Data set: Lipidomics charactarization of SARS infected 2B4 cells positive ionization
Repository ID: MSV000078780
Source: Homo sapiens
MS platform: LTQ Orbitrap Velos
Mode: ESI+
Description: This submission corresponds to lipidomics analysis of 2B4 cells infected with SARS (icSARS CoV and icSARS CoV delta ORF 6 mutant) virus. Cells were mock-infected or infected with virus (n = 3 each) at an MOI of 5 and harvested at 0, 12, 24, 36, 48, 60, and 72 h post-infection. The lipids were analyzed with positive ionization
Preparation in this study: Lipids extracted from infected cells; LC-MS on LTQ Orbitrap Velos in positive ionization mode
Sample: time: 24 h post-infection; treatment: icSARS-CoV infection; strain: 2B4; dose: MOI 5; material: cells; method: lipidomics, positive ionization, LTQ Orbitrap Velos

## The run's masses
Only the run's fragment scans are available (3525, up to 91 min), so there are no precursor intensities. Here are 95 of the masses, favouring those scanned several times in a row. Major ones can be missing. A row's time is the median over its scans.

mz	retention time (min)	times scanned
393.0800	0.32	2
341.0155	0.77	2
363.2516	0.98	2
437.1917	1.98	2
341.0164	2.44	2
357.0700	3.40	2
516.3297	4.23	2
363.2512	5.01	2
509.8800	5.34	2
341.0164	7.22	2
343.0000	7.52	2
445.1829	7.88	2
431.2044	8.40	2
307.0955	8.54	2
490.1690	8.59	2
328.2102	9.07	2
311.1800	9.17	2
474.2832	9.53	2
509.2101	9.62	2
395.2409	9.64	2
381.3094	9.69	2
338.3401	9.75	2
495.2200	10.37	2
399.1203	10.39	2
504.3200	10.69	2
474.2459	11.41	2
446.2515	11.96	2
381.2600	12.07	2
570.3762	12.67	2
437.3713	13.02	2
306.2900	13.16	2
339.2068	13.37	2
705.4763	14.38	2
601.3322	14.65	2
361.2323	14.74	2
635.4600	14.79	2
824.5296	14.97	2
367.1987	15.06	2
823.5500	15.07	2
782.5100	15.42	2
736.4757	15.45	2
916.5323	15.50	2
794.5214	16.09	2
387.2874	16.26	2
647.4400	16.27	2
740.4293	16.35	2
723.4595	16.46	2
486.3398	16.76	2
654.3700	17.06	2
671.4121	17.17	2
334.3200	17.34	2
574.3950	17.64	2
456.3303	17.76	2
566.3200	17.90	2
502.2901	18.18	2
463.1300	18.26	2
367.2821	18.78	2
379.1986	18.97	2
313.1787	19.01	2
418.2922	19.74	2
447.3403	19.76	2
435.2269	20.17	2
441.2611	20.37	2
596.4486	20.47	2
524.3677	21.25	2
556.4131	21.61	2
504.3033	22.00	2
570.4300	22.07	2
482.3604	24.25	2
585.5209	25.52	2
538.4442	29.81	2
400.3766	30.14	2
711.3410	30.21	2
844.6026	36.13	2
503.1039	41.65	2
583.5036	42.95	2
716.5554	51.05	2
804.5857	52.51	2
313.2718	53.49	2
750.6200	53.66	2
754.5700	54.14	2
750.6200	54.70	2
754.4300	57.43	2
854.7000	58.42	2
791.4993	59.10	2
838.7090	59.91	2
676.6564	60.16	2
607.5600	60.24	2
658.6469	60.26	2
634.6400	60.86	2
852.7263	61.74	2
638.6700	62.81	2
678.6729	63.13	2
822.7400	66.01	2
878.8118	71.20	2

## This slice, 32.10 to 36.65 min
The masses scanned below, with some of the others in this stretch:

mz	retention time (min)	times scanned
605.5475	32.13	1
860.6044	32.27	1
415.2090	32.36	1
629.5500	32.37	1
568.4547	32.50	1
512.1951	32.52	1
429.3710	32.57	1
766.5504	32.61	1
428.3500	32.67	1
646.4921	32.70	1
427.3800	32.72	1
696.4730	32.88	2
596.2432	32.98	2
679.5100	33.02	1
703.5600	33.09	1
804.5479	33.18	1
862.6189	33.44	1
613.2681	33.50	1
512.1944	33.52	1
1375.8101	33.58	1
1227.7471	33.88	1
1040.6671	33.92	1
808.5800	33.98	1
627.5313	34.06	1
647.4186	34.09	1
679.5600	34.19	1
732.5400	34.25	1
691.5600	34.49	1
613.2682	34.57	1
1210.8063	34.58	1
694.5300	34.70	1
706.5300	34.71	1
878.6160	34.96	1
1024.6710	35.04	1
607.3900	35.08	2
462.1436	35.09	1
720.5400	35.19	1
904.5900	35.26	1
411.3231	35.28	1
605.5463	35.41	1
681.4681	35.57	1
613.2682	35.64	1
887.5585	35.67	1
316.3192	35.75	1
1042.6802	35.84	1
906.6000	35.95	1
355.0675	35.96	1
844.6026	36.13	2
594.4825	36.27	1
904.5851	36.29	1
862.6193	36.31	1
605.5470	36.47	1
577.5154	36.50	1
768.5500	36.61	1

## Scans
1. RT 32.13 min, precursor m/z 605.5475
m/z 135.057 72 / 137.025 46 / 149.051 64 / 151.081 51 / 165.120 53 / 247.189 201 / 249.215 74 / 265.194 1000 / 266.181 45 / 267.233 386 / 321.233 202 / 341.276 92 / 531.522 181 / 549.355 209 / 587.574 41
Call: Best ion formula, uncertain: C39H73O4+. A better scan would help confirm this.
Annotated peaks:
247.189 C13H27O4+
265.194 C20H25+

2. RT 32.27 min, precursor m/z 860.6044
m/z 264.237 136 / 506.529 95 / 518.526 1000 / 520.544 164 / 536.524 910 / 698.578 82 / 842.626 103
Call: C46H86NO13+; most likely C46H85NO13 as [M+H]+. No structure assigned. A better scan would help confirm this.
Annotated peaks:
506.529 C34H68NO+
518.526 C35H68NO+
520.544 C35H70NO+

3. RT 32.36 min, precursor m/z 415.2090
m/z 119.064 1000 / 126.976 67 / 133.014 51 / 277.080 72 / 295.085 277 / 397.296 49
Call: Best ion formula, uncertain: C24H31O6+. This ion alone may not settle the call. Much of the strong signal is not assigned to this ion.

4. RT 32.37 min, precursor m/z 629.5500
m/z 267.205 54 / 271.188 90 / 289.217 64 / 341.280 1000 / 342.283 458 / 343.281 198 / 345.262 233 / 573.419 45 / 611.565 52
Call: Best ion formula, uncertain: C41H73O4+. A better scan would help confirm this. Much of the strong signal is not assigned to this ion.

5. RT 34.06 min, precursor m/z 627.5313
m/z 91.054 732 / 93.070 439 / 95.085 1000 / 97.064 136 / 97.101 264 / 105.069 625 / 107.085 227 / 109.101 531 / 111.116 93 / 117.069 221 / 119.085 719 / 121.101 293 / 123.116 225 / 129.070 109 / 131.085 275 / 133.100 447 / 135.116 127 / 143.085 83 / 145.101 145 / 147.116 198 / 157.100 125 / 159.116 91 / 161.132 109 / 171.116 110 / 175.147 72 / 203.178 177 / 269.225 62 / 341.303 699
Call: C41H71O4+; most likely C41H72O5 as [M+H-H2O]+. No structure assigned. Class: Glycerolipids.
Annotated peaks:
91.054 C7H7+
93.070 C7H9+
95.085 C7H11+
97.064 C6H9O+
97.101 C7H13+
105.069 C8H9+
107.085 C8H11+
109.101 C8H13+
111.116 C8H15+
117.069 C9H9+
119.085 C9H11+
121.101 C9H13+
123.116 C9H15+
129.070 C10H9+
131.085 C10H11+
133.100 C10H13+
135.116 C10H15+
143.085 C11H11+
145.101 C11H13+
147.116 C11H15+
157.100 C12H13+
159.116 C12H15+
161.132 C12H17+
171.116 C13H15+
175.147 C13H19+
203.178 C15H23+
269.225 C20H29+
341.303 C21H41O3+

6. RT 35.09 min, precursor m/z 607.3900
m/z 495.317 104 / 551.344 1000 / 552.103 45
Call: Best ion formula, uncertain: C38H56O4P+. A better scan would help confirm this.

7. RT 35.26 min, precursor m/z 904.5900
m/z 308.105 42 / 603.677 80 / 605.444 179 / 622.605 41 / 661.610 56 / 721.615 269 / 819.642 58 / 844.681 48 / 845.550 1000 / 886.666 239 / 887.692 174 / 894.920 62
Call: A weak lead: PI 38:4, C47H83O13P, [M+NH4]+. A better scan would help confirm this.
Annotated peaks:
308.105 C22H14NO+
661.610 C43H81O4+
845.550 C45H82O12P+ (loss of C2H5NO)

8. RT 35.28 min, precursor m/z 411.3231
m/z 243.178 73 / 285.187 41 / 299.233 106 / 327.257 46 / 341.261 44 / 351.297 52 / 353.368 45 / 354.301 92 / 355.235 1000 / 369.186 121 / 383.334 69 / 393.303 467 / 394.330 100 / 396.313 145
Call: Best ion formula, uncertain: C28H43O2+. A better scan would help confirm this.

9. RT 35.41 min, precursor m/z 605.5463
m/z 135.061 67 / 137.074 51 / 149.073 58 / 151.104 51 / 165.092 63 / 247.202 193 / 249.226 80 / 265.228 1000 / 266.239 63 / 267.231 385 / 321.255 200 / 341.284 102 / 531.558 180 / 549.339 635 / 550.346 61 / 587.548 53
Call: Best ion formula, uncertain: C39H73O4+. A better scan would help confirm this.

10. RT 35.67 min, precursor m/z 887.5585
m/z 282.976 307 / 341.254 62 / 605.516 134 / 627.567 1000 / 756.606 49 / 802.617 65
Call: A weak lead: PI 38:4, C47H83O13P, [M+H]+. A better scan would help confirm this.
Annotated peaks:
627.567 C42H75O3+

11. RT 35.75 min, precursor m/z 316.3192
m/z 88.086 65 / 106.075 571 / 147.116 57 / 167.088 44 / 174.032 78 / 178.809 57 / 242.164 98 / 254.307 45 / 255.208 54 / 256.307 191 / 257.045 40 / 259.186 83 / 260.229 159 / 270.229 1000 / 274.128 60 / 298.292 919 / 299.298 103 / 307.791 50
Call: Best ion formula, uncertain: C19H42NO2+.

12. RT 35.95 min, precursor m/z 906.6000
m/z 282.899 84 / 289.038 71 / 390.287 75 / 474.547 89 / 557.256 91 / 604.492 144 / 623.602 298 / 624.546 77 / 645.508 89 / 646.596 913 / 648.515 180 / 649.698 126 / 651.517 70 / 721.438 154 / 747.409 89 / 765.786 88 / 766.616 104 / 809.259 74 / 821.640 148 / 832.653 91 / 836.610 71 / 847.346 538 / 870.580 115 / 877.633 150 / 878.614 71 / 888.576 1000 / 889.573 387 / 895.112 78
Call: Precursor loses NH3 to 889.573, 2 H2O to 870.580. No formula scored well. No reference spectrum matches.

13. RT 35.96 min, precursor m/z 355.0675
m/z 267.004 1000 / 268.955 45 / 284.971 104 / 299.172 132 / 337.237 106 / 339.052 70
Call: Reads as inorganic or metal-containing ion. A better scan would help confirm this.

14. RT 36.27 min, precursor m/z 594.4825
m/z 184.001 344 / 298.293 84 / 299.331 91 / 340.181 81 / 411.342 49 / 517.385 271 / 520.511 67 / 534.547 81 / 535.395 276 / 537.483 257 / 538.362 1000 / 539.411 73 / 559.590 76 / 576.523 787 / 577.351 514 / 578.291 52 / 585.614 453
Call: The ion is C32H69NO6P+. A better scan would help confirm this. Much of the strong signal is not assigned to this ion.

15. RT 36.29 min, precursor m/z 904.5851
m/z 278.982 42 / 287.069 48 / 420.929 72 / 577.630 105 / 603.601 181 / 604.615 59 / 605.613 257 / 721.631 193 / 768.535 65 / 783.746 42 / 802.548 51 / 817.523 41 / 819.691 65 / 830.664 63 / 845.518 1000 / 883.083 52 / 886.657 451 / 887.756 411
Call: Best ion formula, uncertain: C47H87NO13P+.

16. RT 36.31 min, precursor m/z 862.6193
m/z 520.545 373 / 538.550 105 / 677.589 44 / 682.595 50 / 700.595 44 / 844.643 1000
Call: Best ion formula, uncertain: C46H88NO13+. A better scan would help confirm this. Much of the strong signal is not assigned to this ion.

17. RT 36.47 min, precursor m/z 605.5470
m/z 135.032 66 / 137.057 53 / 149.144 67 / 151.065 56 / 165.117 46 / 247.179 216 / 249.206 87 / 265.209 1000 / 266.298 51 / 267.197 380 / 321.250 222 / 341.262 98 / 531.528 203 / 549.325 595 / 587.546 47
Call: The ion is C39H73O4+. A better scan would help confirm this.

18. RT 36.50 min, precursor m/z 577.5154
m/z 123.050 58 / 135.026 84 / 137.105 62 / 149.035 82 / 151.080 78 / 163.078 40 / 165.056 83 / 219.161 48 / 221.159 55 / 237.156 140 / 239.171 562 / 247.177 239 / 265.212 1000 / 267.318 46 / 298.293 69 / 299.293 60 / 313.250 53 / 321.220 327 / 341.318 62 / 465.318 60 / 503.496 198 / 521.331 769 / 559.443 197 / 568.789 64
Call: Best ion formula, uncertain: C37H69O4+. A better scan would help confirm this. Much of the strong signal is not assigned to this ion.

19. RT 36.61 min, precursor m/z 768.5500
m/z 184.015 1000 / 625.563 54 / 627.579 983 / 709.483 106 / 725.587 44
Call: Best ion formula, uncertain: C43H79NO8P+.

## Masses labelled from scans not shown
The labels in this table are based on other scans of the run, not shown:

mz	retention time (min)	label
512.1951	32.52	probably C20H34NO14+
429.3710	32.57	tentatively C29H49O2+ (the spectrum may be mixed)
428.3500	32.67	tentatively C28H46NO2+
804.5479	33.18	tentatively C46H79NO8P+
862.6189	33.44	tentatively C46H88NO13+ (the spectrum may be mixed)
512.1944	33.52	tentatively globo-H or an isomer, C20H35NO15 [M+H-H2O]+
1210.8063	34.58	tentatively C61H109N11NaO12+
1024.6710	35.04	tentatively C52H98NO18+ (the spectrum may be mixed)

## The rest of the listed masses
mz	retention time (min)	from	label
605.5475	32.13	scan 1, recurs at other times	tentatively C39H73O4+ (perhaps background, or a peak's tail)
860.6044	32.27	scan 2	probably C46H85NO13 [M+H]+
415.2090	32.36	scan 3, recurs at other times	tentatively C24H31O6+ (the spectrum may be mixed) (perhaps background, or a peak's tail)
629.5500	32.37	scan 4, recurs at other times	tentatively C41H73O4+ (the spectrum may be mixed) (perhaps background, or a peak's tail)
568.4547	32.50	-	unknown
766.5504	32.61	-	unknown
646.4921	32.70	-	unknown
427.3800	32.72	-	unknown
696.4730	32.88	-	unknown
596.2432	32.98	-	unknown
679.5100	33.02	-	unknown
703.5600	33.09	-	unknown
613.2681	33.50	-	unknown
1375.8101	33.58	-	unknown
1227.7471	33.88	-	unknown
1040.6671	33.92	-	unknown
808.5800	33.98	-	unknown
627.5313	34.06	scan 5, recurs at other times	probably C41H72O5 [M+H-H2O]+ (perhaps background, or a peak's tail)
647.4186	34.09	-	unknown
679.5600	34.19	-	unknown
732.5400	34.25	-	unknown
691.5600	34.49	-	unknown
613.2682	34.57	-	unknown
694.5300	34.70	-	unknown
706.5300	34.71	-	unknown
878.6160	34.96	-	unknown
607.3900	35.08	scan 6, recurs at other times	tentatively C38H56O4P+ (perhaps background, or a peak's tail)
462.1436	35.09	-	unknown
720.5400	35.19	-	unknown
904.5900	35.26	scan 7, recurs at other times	tentatively PI 38:4, C47H83O13P [M+NH4]+ (perhaps background, or a peak's tail)
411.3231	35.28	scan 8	tentatively C28H43O2+
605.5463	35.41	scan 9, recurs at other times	tentatively C39H73O4+ (perhaps background, or a peak's tail)
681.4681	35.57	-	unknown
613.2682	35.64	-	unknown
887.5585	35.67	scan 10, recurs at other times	tentatively PI 38:4, C47H83O13P [M+H]+ (perhaps background, or a peak's tail)
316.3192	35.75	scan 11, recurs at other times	tentatively C19H42NO2+ (perhaps background, or a peak's tail)
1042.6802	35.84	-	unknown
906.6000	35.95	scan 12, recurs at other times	unknown (perhaps background, or a peak's tail)
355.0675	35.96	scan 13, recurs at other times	probably an inorganic or metal-containing ion (perhaps background, or a peak's tail)
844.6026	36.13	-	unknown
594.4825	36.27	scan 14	probably C32H69NO6P+ (the spectrum may be mixed)
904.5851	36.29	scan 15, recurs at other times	tentatively C47H87NO13P+ (perhaps background, or a peak's tail)
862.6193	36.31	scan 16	tentatively C46H88NO13+ (the spectrum may be mixed)
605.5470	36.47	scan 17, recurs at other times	probably C39H73O4+ (perhaps background, or a peak's tail)
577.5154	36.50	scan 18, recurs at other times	tentatively C37H69O4+ (the spectrum may be mixed) (perhaps background, or a peak's tail)
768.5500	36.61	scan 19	tentatively C43H79NO8P+